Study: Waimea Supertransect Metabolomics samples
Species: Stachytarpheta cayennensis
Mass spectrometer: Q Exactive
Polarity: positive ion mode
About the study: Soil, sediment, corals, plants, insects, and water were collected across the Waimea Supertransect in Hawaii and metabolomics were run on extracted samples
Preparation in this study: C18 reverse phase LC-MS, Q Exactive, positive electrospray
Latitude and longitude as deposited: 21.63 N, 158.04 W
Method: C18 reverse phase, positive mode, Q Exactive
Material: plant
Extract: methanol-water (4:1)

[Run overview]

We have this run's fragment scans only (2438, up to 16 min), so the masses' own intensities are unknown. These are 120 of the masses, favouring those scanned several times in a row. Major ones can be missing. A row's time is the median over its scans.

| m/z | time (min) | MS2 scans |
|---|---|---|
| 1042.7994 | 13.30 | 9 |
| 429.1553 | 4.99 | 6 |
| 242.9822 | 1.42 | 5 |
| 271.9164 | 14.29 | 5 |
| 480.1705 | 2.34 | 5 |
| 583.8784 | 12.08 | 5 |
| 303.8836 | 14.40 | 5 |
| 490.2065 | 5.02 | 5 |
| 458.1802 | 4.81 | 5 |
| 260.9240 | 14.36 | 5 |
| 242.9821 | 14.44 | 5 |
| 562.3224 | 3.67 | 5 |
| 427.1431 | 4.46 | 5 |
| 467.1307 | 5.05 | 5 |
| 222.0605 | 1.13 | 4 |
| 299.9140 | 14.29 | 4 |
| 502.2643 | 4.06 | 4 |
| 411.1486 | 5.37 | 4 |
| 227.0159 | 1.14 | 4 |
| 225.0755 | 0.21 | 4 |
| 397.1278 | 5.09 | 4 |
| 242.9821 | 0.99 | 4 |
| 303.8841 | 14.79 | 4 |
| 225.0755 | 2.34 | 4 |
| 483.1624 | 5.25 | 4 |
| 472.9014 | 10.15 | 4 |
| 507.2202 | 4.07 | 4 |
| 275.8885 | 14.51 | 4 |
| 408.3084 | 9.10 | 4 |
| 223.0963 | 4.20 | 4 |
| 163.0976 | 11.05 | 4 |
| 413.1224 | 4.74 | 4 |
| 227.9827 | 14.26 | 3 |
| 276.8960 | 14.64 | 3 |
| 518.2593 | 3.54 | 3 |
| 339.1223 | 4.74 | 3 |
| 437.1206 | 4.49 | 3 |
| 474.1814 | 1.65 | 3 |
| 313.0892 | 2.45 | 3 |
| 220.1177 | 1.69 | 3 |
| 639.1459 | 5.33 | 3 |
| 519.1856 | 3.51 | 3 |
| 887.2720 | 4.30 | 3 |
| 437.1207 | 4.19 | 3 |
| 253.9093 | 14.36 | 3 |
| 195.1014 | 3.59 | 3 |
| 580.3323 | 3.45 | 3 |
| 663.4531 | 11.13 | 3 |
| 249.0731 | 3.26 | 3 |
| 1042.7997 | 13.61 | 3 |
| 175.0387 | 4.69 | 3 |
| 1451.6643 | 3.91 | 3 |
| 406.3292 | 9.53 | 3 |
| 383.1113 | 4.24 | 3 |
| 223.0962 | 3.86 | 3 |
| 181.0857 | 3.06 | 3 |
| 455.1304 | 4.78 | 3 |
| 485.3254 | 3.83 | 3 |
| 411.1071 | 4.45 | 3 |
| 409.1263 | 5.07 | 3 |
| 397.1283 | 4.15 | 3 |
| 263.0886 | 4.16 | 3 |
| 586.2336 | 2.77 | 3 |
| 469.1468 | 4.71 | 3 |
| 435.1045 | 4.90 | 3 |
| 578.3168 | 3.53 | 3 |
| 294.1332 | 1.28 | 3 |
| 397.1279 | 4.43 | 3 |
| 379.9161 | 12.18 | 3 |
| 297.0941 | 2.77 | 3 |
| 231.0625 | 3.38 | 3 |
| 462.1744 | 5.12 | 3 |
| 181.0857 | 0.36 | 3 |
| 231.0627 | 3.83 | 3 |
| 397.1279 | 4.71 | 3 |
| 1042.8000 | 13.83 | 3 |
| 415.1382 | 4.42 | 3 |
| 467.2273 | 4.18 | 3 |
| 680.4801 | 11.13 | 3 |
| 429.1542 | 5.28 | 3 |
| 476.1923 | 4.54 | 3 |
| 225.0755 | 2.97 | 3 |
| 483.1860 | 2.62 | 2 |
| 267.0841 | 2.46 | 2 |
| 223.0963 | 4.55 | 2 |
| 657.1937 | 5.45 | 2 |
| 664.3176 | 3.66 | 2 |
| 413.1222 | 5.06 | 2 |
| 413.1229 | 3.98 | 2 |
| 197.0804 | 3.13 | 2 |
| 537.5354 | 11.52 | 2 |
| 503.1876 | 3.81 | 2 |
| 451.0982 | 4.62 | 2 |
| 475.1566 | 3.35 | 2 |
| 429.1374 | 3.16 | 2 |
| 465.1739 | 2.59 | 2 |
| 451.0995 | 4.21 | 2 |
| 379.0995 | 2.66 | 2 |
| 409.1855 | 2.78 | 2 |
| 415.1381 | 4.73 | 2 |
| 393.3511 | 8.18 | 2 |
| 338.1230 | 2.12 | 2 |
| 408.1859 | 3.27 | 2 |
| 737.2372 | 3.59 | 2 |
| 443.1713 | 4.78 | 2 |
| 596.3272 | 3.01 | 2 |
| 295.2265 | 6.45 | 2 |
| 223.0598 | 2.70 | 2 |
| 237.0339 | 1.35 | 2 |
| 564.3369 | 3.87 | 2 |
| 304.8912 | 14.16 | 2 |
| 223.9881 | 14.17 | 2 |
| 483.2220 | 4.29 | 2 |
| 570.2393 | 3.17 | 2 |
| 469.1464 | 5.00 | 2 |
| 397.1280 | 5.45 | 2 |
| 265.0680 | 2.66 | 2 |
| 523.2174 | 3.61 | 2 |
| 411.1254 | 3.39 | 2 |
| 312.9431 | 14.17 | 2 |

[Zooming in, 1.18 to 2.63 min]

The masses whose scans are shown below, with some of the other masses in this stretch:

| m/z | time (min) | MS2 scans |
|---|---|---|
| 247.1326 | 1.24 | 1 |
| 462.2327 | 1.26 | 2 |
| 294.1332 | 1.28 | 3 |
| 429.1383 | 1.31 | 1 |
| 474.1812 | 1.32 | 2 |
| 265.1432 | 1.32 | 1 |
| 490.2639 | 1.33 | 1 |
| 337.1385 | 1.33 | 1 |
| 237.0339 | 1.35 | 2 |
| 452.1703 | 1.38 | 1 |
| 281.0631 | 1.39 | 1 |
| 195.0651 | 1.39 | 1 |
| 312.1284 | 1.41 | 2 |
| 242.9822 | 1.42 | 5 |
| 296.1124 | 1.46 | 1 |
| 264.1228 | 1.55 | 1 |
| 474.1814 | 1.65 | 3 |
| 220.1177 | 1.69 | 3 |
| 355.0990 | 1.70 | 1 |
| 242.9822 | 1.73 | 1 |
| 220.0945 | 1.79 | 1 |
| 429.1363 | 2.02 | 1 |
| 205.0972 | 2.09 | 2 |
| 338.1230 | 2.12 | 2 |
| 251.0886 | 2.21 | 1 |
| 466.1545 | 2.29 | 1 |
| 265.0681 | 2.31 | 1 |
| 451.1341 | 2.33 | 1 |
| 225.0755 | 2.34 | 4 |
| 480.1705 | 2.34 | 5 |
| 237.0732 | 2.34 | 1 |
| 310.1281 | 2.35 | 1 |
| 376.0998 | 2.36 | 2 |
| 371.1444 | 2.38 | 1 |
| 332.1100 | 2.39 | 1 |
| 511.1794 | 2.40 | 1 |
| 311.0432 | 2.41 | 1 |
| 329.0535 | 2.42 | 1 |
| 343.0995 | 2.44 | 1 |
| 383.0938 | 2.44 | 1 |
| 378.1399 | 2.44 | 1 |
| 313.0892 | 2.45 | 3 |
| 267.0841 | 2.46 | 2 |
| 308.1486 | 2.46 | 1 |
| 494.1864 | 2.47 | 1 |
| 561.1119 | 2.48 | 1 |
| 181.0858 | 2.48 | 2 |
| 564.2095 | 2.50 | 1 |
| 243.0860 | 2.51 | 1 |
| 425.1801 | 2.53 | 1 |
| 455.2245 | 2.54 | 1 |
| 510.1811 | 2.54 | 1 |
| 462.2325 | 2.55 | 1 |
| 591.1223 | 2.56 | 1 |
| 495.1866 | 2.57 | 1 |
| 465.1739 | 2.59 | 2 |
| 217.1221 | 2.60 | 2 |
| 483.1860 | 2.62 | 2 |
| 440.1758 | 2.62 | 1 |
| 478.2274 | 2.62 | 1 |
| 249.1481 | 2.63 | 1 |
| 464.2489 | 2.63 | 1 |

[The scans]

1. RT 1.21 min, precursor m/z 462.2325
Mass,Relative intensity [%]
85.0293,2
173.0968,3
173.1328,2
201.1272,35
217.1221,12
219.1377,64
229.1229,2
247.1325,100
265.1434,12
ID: Ion C21H36NO10+, likely [M+NH4]+ of C21H32O10; structure open. Estimated probability 0.99.
Peak formulas, by exact mass: 265.1434 = C15H21O4+; 247.1325 = C15H19O3+; 219.1377 = C14H19O2+; 217.1221 = C14H17O2+; 201.1272 = C14H17O+

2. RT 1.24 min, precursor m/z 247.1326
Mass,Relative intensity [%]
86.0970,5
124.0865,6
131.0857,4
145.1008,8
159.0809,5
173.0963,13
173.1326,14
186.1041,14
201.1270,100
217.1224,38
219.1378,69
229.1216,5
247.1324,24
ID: Composition C15H19O3+; not identified further. Estimated probability 1.00.
Peak formulas, by exact mass: 247.1324 = C15H19O3+ (precursor); 229.1216 = C15H17O2+ (loss of H2O); 219.1378 = C14H19O2+ (loss of CO); 217.1224 = C14H17O2+ (loss of CH2O); 201.1270 = C14H17O+ (loss of CH2O2); 186.1041 = C13H14O+•; 173.1326 = C13H17+ (loss of C2H2O3); 173.0963 = C12H13O+ (loss of C3H6O2); 159.0809 = C11H11O+ (loss of C4H8O2); 145.1008 = C11H13+; 131.0857 = C10H11+

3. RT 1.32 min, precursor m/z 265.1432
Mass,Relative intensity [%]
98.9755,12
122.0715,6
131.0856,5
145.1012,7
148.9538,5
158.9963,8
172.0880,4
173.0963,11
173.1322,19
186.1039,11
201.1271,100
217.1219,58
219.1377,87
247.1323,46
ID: Composition C15H21O4+; not identified further. Estimated probability 1.00.
Peak formulas, by exact mass: 247.1323 = C15H19O3+ (loss of H2O); 219.1377 = C14H19O2+ (loss of CH2O2); 217.1219 = C14H17O2+ (loss of CH4O2); 201.1271 = C14H17O+ (loss of CH2O2 + H2O); 186.1039 = C13H14O+•; 173.1322 = C13H17+ (loss of C2H4O4); 173.0963 = C12H13O+ (loss of C3H8O3); 145.1012 = C11H13+; 131.0856 = C10H11+

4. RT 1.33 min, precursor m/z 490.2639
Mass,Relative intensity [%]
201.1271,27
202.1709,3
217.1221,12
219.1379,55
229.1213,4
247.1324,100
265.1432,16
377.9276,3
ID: Ion formula probably C23H40NO10+. Estimated probability 0.75.
Peak formulas, by exact mass: 265.1432 = C15H21O4+; 247.1324 = C15H19O3+; 219.1379 = C14H19O2+; 217.1221 = C14H17O2+; 201.1271 = C14H17O+

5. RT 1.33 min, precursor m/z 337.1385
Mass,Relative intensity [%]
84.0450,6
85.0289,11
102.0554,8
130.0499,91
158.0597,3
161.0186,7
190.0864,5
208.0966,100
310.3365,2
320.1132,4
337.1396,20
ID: Ion formula probably C16H21N2O6+. Estimated probability 0.81.
Peak formulas, by exact mass: 337.1396 = C16H21N2O6+ (precursor); 320.1132 = C16H18NO6+ (loss of NH3); 208.0966 = C11H14NO3+; 190.0864 = C11H12NO2+; 161.0186 = C4H5N2O5+; 130.0499 = C5H8NO3+; 102.0554 = C4H8NO2+; 85.0289 = C4H5O2+; 84.0450 = C4H6NO+

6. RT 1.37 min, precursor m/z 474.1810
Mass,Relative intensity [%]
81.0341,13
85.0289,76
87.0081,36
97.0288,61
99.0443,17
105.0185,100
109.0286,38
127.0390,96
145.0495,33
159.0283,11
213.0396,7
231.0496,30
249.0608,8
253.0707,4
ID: Ion C17H32NO14+, likely [M+NH4]+ of C17H28O14; structure open. Estimated probability 0.98. Class: Organooxygen compounds.
Peak formulas, by exact mass: 249.0608 = C9H13O8+; 231.0496 = C9H11O7+; 213.0396 = C9H9O6+; 159.0283 = C6H7O5+; 145.0495 = C6H9O4+; 127.0390 = C6H7O3+; 109.0286 = C6H5O2+; 105.0185 = C3H5O4+; 99.0443 = C5H7O2+; 97.0288 = C5H5O2+; 87.0081 = C3H3O3+; 85.0289 = C4H5O2+; 81.0341 = C5H5O+

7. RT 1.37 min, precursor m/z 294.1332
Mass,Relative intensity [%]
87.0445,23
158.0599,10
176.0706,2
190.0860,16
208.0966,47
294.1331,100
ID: Composition C15H20NO5+; not identified further. Estimated probability 0.98.
Peak formulas, by exact mass: 294.1331 = C15H20NO5+ (precursor); 208.0966 = C11H14NO3+ (loss of C4H6O2); 190.0860 = C11H12NO2+; 158.0599 = C10H8NO+; 87.0445 = C4H7O2+

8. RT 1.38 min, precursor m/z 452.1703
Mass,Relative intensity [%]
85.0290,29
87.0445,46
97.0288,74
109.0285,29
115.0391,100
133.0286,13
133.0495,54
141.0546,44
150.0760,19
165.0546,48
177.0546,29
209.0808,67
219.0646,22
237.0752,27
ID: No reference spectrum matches. Ranked ion formulas (unconfirmed): C25H26NO7+ 0.85. The first would be C25H25NO7 as [M+H]+. If C25H26NO7+: fragment formulas: 237.0752 C12H13O5+, 219.0646 C12H11O4+, 209.0808 C11H13O4+, 177.0546 C10H9O3+, 165.0546 C9H9O3+, 150.0760 C5H12NO4+, 141.0546 C7H9O3+, 133.0495 C5H9O4+, 133.0286 C8H5O2+, 115.0391 C5H7O3+, 109.0285 C6H5O2+, 97.0288 C5H5O2+, 87.0445 C4H7O2+, 85.0290 C4H5O2+.

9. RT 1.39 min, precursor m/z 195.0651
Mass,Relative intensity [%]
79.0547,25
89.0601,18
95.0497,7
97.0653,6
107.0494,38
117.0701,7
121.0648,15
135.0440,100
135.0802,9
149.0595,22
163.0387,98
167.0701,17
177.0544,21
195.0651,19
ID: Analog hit: Vanylglycol | COc1cc(C(O)CO)ccc1O | [M+H-H2O]+ | delta +27.9949 | +CO. 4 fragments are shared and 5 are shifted. Ion formula C10H11O4+. The scaffold is a hypothesis.
Peak formulas, by exact mass: 195.0651 = C10H11O4+ (precursor); 177.0544 = C10H9O3+ (loss of H2O); 167.0701 = C9H11O3+ (loss of CO); 163.0387 = C9H7O3+ (loss of CH4O); 149.0595 = C9H9O2+ (loss of CH2O2); 135.0440 = C8H7O2+ (loss of C2H4O2); 121.0648 = C8H9O+ (loss of C2H2O3); 107.0494 = C7H7O+ (loss of C3H4O3); 95.0497 = C6H7O+; 79.0547 = C6H7+

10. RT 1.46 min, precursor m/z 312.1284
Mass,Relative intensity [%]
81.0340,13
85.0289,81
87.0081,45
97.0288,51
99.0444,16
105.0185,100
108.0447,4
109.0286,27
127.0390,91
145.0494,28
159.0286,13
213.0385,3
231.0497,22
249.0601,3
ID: Ion C11H22NO9+, likely [M+NH4]+ of C11H18O9; structure open. Estimated probability 0.99. Class: Organooxygen compounds.
Peak formulas, by exact mass: 231.0497 = C9H11O7+; 159.0286 = C6H7O5+; 145.0494 = C6H9O4+; 127.0390 = C6H7O3+; 109.0286 = C6H5O2+; 105.0185 = C3H5O4+; 99.0444 = C5H7O2+; 97.0288 = C5H5O2+; 87.0081 = C3H3O3+; 85.0289 = C4H5O2+; 81.0340 = C5H5O+
Chance of each structure for C11H18O9 [M+NH4]+: 19% CCOC1OC(COC(=O)CC(=O)O)C(O)C(O)C1O (in silico); 81% something else

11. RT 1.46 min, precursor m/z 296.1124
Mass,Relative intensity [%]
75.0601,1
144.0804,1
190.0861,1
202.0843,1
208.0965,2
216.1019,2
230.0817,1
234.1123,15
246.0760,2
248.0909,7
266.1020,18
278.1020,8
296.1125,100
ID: Ion C14H18NO6+, likely [M+H]+ of C14H17NO6; structure open. Estimated probability 0.72.
Peak formulas, by exact mass: 296.1125 = C14H18NO6+ (precursor); 278.1020 = C14H16NO5+ (loss of H2O); 266.1020 = C13H16NO5+ (loss of CH2O); 246.0760 = C13H12NO4+; 234.1123 = C13H16NO3+ (loss of CH2O3); 216.1019 = C13H14NO2+ (loss of CH4O4); 208.0965 = C11H14NO3+ (loss of C3H4O3); 190.0861 = C11H12NO2+; 144.0804 = C10H10N+

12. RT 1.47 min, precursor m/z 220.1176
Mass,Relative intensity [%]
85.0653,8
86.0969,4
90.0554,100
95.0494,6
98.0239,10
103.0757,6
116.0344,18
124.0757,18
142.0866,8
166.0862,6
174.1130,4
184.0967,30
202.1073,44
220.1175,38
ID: C9H17NO5, seen as [M+H]+. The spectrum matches pantothenic acid, CC(C)(CO)C(O)C(=O)NCCC(=O)O (MSI level 2). Compound class: Organic oxygen compounds > Organooxygen compounds.
Peak formulas, by exact mass: 220.1175 = C9H18NO5+ (precursor); 202.1073 = C9H16NO4+ (loss of H2O); 184.0967 = C9H14NO3+ (loss of 2 H2O); 174.1130 = C8H16NO3+ (loss of CH2O2); 166.0862 = C9H12NO2+ (loss of 3 H2O); 142.0866 = C7H12NO2+ (loss of C2H6O3); 124.0757 = C7H10NO+; 116.0344 = C4H6NO3+; 103.0757 = C5H11O2+; 98.0239 = C4H4NO2+; 95.0494 = C6H7O+; 90.0554 = C3H8NO2+; 86.0969 = C5H12N+; 85.0653 = C5H9O+

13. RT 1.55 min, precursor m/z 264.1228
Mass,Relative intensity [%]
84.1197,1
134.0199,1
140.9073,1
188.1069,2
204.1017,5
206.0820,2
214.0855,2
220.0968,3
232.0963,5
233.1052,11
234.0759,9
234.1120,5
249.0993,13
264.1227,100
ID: Composition C14H18NO4+; not identified further. Estimated probability 0.99.
Peak formulas, by exact mass: 264.1227 = C14H18NO4+ (precursor); 249.0993 = C13H15NO4+•; 234.1120 = C13H16NO3+ (loss of CH2O); 234.0759 = C12H12NO4+ (loss of C2H6); 233.1052 = C13H15NO3+•; 232.0963 = C13H14NO3+ (loss of CH4O); 220.0968 = C12H14NO3+ (loss of C2H4O); 206.0820 = C11H12NO3+ (loss of C3H6O); 204.1017 = C12H14NO2+ (loss of C2H4O2); 188.1069 = C12H14NO+ (loss of C2H4O3)

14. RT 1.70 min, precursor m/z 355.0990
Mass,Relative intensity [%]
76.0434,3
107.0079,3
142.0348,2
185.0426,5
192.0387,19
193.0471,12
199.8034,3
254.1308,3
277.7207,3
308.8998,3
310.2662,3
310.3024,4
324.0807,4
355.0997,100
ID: Ion formula probably C14H20NaO9+. A better scan would help confirm this. Estimated probability 0.64.
Peak formulas, by exact mass: 355.0997 = C14H20NaO9+ (precursor); 193.0471 = C8H10NaO4+; 192.0387 = C8H9NaO4+•; 185.0426 = C6H10NaO5+
Chance of each structure for C14H20O9 [M+Na]+: 15% Koaburaside, COc1cc(OC2OC(CO)C(O)C(O)C2O)cc(OC)c1O; 4% COc1ccc(O)c(OC2OC(CO)C(O)C(O)C2O)c1OC; 81% something else

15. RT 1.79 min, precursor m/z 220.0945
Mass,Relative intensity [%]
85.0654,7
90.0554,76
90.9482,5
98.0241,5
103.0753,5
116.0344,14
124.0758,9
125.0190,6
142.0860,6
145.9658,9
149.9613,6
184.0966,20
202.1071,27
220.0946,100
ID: Composition C10H15NNaO3+; not identified further. Another ion of the same compound would help confirm this. Estimated probability 0.90.
Peak formulas, by exact mass: 220.0946 = C10H15NNaO3+ (precursor); 184.0966 = C9H14NO3+ (loss of CHNa); 142.0860 = C7H12NO2+ (loss of C3H3NaO); 124.0758 = C7H10NO+ (loss of C3H5NaO2); 116.0344 = C4H6NO3+; 103.0753 = C5H11O2+; 98.0241 = C4H4NO2+; 90.0554 = C3H8NO2+; 85.0654 = C5H9O+

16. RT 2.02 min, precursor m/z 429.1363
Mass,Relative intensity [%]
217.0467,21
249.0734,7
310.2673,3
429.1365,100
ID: Ion formula probably C17H26NaO11+. Estimated probability 0.88.
Peak formulas, by exact mass: 429.1365 = C17H26NaO11+ (precursor); 249.0734 = C11H14NaO5+; 217.0467 = C10H10NaO4+

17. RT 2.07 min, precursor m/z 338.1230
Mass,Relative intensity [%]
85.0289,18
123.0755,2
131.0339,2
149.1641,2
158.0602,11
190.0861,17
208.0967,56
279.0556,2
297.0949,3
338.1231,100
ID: Composition C16H20NO7+; not identified further. Estimated probability 1.00.
Peak formulas, by exact mass: 338.1231 = C16H20NO7+ (precursor); 208.0967 = C11H14NO3+; 190.0861 = C11H12NO2+; 158.0602 = C10H8NO+; 85.0289 = C4H5O2+

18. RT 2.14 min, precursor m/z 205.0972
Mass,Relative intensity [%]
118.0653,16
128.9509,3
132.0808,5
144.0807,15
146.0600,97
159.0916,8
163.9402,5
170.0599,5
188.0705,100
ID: [M+H]+, C11H12N2O2, NC(Cc1c[nH]c2ccccc12)C(=O)O, Tryptophan [level 2] Ambiguous: O=C(O)CNCc1c[nH]c2ccccc12 fits too. Belongs to Indoles and derivatives.
Peak formulas, by exact mass: 188.0705 = C11H10NO2+ (loss of NH3); 170.0599 = C11H8NO+ (loss of H2O + NH3); 159.0916 = C10H11N2+ (loss of CH2O2); 146.0600 = C9H8NO+ (loss of C2H5NO); 144.0807 = C10H10N+ (loss of CH3NO2); 132.0808 = C9H10N+ (loss of C2H3NO2); 118.0653 = C8H8N+ (loss of C3H5NO2)

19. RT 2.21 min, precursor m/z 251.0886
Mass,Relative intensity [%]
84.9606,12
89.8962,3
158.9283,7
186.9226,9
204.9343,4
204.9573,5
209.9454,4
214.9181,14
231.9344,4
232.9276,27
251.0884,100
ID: Reads as inorganic or metal-containing ion. Estimated probability 0.80.

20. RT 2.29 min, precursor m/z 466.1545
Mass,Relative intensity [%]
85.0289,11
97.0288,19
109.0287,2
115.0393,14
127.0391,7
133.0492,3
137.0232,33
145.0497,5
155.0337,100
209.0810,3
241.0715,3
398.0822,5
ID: Tentatively O=C(O)c1ccc(OC2OC(COC3OCC(O)C(O)C3O)C(O)C(O)C2O)c(O)c1 or a related isomer (C18H24O13, [M+NH4]+). Estimated probability 0.50.
Peak formulas, by exact mass: 155.0337 = C7H7O4+; 145.0497 = C6H9O4+; 137.0232 = C7H5O3+; 127.0391 = C6H7O3+; 115.0393 = C5H7O3+; 97.0288 = C5H5O2+; 85.0289 = C4H5O2+

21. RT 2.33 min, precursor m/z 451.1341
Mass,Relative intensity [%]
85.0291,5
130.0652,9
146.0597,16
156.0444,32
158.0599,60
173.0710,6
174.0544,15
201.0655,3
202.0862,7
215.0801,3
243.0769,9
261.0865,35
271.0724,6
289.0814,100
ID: Ion C20H23N2O10+, likely [M+H]+ of C20H22N2O10; structure open. Estimated probability 0.85. Class: Carboxylic acids and derivatives.
Peak formulas, by exact mass: 289.0814 = C14H13N2O5+; 271.0724 = C14H11N2O4+; 261.0865 = C13H13N2O4+; 243.0769 = C13H11N2O3+; 202.0862 = C12H12NO2+; 174.0544 = C10H8NO2+; 173.0710 = C10H9N2O+; 158.0599 = C10H8NO+; 156.0444 = C10H6NO+; 146.0597 = C9H8NO+; 130.0652 = C9H8N+; 85.0291 = C4H5O2+
Chance of each structure: 4% O=C(CC(NC(=O)c1cnc2ccccc2c1)C(=O)O)OC1OC(CO)C(O)C(O)C1O as [M+H]+ (in silico); 4% O=C(O)CC(NC(=O)CC1C(=O)N(C2OC(CO)C(O)C(O)C2O)c2ccccc21)C(=O)O as [M+H-H2O]+; 3% O=C(O)CC(NC(=O)c1cnc2ccccc2c1)C(=O)OC1OC(CO)C(O)C(O)C1O as [M+H]+ (in silico); 89% something else

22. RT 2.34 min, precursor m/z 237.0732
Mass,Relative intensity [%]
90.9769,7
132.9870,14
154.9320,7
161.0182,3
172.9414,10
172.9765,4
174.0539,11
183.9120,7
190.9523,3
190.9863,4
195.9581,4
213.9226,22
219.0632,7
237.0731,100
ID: Reads as inorganic or metal-containing ion. Estimated probability 0.80.

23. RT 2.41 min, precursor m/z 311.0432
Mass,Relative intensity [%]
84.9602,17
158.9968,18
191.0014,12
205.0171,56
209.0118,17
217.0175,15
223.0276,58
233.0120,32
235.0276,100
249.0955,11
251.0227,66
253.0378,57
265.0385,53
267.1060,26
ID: Reads as metal adduct ion. Estimated probability 0.70.

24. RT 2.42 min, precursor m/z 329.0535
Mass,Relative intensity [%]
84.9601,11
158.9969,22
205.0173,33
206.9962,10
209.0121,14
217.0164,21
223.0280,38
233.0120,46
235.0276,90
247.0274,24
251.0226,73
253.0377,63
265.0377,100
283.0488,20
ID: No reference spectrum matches. Formula: undetermined. Precursor loses CH2O2 to 283.0488, CH2O2 + H2O to 265.0377.

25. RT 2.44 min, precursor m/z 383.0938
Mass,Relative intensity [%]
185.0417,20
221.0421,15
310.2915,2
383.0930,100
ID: Ion formula probably C15H20NaO10+. Estimated probability 0.79.
Peak formulas, by exact mass: 383.0930 = C15H20NaO10+ (precursor); 221.0421 = C9H10NaO5+; 185.0417 = C6H10NaO5+
Chance of each structure for C15H20O10 [M+Na]+: 7% Glucosyringic acid, COc1cc(C(=O)O)cc(OC)c1OC1OC(CO)C(O)C(O)C1O; 6% Benzoic acid + 1O, 2MeO, O-Hex, COc1cc(C(=O)OC2OC(CO)C(O)C(O)C2O)cc(OC)c1O; 6% COc1cc(C(=O)OC2OC(CO)C(O)C(O)C2O)cc(O)c1OC; 3% COc1cc(C(=O)O)c(OC)cc1OC1OC(CO)C(O)C(O)C1O (in silico); 78% something else

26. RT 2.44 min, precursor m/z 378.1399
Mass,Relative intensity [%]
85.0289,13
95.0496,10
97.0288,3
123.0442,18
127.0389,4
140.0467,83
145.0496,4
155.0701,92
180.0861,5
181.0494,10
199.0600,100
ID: Glucosyringic acid, COc1cc(C(=O)O)cc(OC)c1OC1OC(CO)C(O)C(O)C1O or a close isomer (C15H20O10, [M+NH4]+). Estimated probability 0.94. Class: Tannins.
Peak formulas, by exact mass: 199.0600 = C9H11O5+; 181.0494 = C9H9O4+; 180.0861 = C6H14NO5+; 155.0701 = C8H11O3+; 140.0467 = C7H8O3+•; 123.0442 = C7H7O2+; 95.0496 = C6H7O+; 85.0289 = C4H5O2+
Chance of each structure for C15H20O10 [M+NH4]+: 40% Glucosyringic acid, COc1cc(C(=O)O)cc(OC)c1OC1OC(CO)C(O)C(O)C1O; 12% Benzoic acid + 1O, 2MeO, O-Hex, COc1cc(C(=O)OC2OC(CO)C(O)C(O)C2O)cc(OC)c1O; 48% something else

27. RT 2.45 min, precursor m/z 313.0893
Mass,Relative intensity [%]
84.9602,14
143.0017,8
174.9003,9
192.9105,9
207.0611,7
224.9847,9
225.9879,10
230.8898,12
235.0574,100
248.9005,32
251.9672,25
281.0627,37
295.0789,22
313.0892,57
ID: Ion formula probably C12H18NaO8+. Another ion of the same compound would help confirm this. Estimated probability 0.51.
Peak formulas, by exact mass: 313.0892 = C12H18NaO8+ (precursor); 295.0789 = C12H16NaO7+ (loss of H2O); 281.0627 = C11H14NaO7+ (loss of CH4O); 235.0574 = C10H12NaO5+ (loss of C2H6O3)

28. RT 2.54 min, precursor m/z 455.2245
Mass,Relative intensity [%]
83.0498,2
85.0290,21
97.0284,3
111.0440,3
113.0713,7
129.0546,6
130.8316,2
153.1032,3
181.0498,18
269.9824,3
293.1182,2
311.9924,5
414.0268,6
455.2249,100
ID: Ion formula probably C21H36NaO9+. A better scan would help confirm this. Estimated probability 0.84.
Peak formulas, by exact mass: 455.2249 = C21H36NaO9+ (precursor); 181.0498 = C9H9O4+; 129.0546 = C6H9O3+; 111.0440 = C6H7O2+; 97.0284 = C5H5O2+; 85.0290 = C4H5O2+; 83.0498 = C5H7O+
Chance of each structure for C21H36O9 [M+Na]+: 18% CC1C(=O)CC2C1CC(C(C)(C)OC1OC(CO)C(O)C(O)C1O)CCC2(O)CO; 82% something else

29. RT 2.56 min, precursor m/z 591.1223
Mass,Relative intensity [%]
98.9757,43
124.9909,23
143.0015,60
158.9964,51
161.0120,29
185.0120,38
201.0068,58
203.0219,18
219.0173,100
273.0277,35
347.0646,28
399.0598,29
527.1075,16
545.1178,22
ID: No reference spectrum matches. Formula: undetermined. Precursor loses CH2O2 to 545.1178, CH2O2 + H2O to 527.1075.

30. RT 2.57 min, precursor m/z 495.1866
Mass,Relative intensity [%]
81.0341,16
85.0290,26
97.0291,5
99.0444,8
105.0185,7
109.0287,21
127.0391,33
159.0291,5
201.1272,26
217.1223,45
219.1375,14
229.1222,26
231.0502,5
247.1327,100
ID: Ion C24H31O11+, likely [M+H]+ of C24H30O11; structure open. Estimated probability 0.87.
Peak formulas, by exact mass: 247.1327 = C15H19O3+; 231.0502 = C9H11O7+; 229.1222 = C15H17O2+; 219.1375 = C14H19O2+; 217.1223 = C14H17O2+; 201.1272 = C14H17O+; 159.0291 = C6H7O5+; 127.0391 = C6H7O3+; 109.0287 = C6H5O2+; 105.0185 = C3H5O4+; 99.0444 = C5H7O2+; 97.0291 = C5H5O2+; 85.0290 = C4H5O2+; 81.0341 = C5H5O+

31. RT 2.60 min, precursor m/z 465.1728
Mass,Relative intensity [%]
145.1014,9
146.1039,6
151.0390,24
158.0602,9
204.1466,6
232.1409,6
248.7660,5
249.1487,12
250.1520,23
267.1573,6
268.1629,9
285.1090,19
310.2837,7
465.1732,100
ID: Composition C21H30NaO10+; not identified further. A better scan would help confirm this.

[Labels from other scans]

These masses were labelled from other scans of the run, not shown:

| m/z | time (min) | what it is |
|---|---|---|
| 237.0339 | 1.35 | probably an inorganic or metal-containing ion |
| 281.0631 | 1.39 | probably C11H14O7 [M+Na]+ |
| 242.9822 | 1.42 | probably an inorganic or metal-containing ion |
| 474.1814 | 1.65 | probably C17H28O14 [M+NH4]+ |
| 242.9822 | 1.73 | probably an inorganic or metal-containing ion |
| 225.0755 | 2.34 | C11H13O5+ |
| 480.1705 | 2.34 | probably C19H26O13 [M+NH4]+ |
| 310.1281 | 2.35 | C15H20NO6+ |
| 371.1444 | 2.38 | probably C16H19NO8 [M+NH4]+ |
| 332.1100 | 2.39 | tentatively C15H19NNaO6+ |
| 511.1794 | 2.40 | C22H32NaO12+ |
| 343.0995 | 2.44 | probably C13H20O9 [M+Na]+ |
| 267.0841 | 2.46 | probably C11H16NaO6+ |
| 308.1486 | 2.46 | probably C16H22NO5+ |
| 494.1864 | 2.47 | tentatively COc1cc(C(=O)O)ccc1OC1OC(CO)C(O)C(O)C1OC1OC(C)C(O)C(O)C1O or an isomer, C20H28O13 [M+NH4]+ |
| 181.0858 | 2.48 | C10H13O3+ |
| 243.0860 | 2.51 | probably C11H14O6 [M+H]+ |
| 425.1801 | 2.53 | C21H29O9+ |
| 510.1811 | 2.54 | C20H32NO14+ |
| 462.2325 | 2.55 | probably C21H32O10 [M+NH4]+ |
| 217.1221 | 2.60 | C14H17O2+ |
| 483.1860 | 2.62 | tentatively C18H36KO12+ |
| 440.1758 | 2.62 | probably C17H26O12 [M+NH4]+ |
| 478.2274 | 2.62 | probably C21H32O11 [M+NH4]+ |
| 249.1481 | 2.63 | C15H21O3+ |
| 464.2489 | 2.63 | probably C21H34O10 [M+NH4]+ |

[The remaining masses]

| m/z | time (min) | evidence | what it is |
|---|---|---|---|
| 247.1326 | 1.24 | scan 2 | C15H19O3+ |
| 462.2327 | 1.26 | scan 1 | probably C21H32O10 [M+NH4]+ |
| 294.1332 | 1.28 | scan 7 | C15H20NO5+ |
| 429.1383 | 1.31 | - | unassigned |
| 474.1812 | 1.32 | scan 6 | probably C17H28O14 [M+NH4]+ |
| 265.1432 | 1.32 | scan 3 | C15H21O4+ |
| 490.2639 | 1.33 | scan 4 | tentatively C23H40NO10+ |
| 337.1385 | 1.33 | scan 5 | tentatively C16H21N2O6+ |
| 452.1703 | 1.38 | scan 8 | unassigned |
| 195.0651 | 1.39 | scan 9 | C10H11O4+ |
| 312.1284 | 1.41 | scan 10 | probably C11H18O9 [M+NH4]+ |
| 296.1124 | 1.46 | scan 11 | probably C14H17NO6 [M+H]+ |
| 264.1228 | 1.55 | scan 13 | C14H18NO4+ |
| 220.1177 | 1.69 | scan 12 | putatively pantothenic acid, C9H17NO5 [M+H]+ |
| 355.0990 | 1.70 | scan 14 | tentatively C14H20NaO9+ |
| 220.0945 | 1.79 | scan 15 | probably C10H15NNaO3+ |
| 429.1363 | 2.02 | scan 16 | tentatively C17H26NaO11+ |
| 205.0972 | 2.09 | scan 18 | putatively Tryptophan or an isomer, C11H12N2O2 [M+H]+ |
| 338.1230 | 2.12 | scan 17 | C16H20NO7+ |
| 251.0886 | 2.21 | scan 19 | probably an inorganic or metal-containing ion |
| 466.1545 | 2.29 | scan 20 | tentatively O=C(O)c1ccc(OC2OC(COC3OCC(O)C(O)C3O)C(O)C(O)C2O)c(O)c1 or an isomer, C18H24O13 [M+NH4]+ |
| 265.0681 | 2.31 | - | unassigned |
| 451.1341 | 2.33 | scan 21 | probably C20H22N2O10 [M+H]+ |
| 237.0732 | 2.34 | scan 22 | probably an inorganic or metal-containing ion |
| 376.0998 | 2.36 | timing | probably [M+Na]+ of the molecule that gives 371.1444 (C16H19NO8) |
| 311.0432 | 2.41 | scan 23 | probably a metal adduct ion |
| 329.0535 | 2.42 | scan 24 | unassigned |
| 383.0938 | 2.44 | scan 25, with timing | probably [M+Na]+ of the molecule that gives 378.1399 (Glucosyringic acid or an isomer) |
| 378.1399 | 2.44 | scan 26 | Glucosyringic acid or an isomer, C15H20O10 [M+NH4]+ |
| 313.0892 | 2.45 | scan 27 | tentatively C12H18NaO8+ |
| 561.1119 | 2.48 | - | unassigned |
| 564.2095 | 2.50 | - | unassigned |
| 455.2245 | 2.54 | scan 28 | tentatively C21H36NaO9+ |
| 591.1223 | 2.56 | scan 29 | unassigned |
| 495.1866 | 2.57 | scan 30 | probably C24H30O11 [M+H]+ |
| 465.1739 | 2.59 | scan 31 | probably C21H30NaO10+ |

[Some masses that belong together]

- At 2.38 min, 2 masses probably come from one molecule, C16H19NO8: 371.1444 [M+NH4]+ and 376.0998 [M+Na]+.
- At 2.44 min, 2 masses probably come from one molecule, Glucosyringic acid or an isomer (C15H20O10): 378.1399 [M+NH4]+ and 383.0938 [M+Na]+.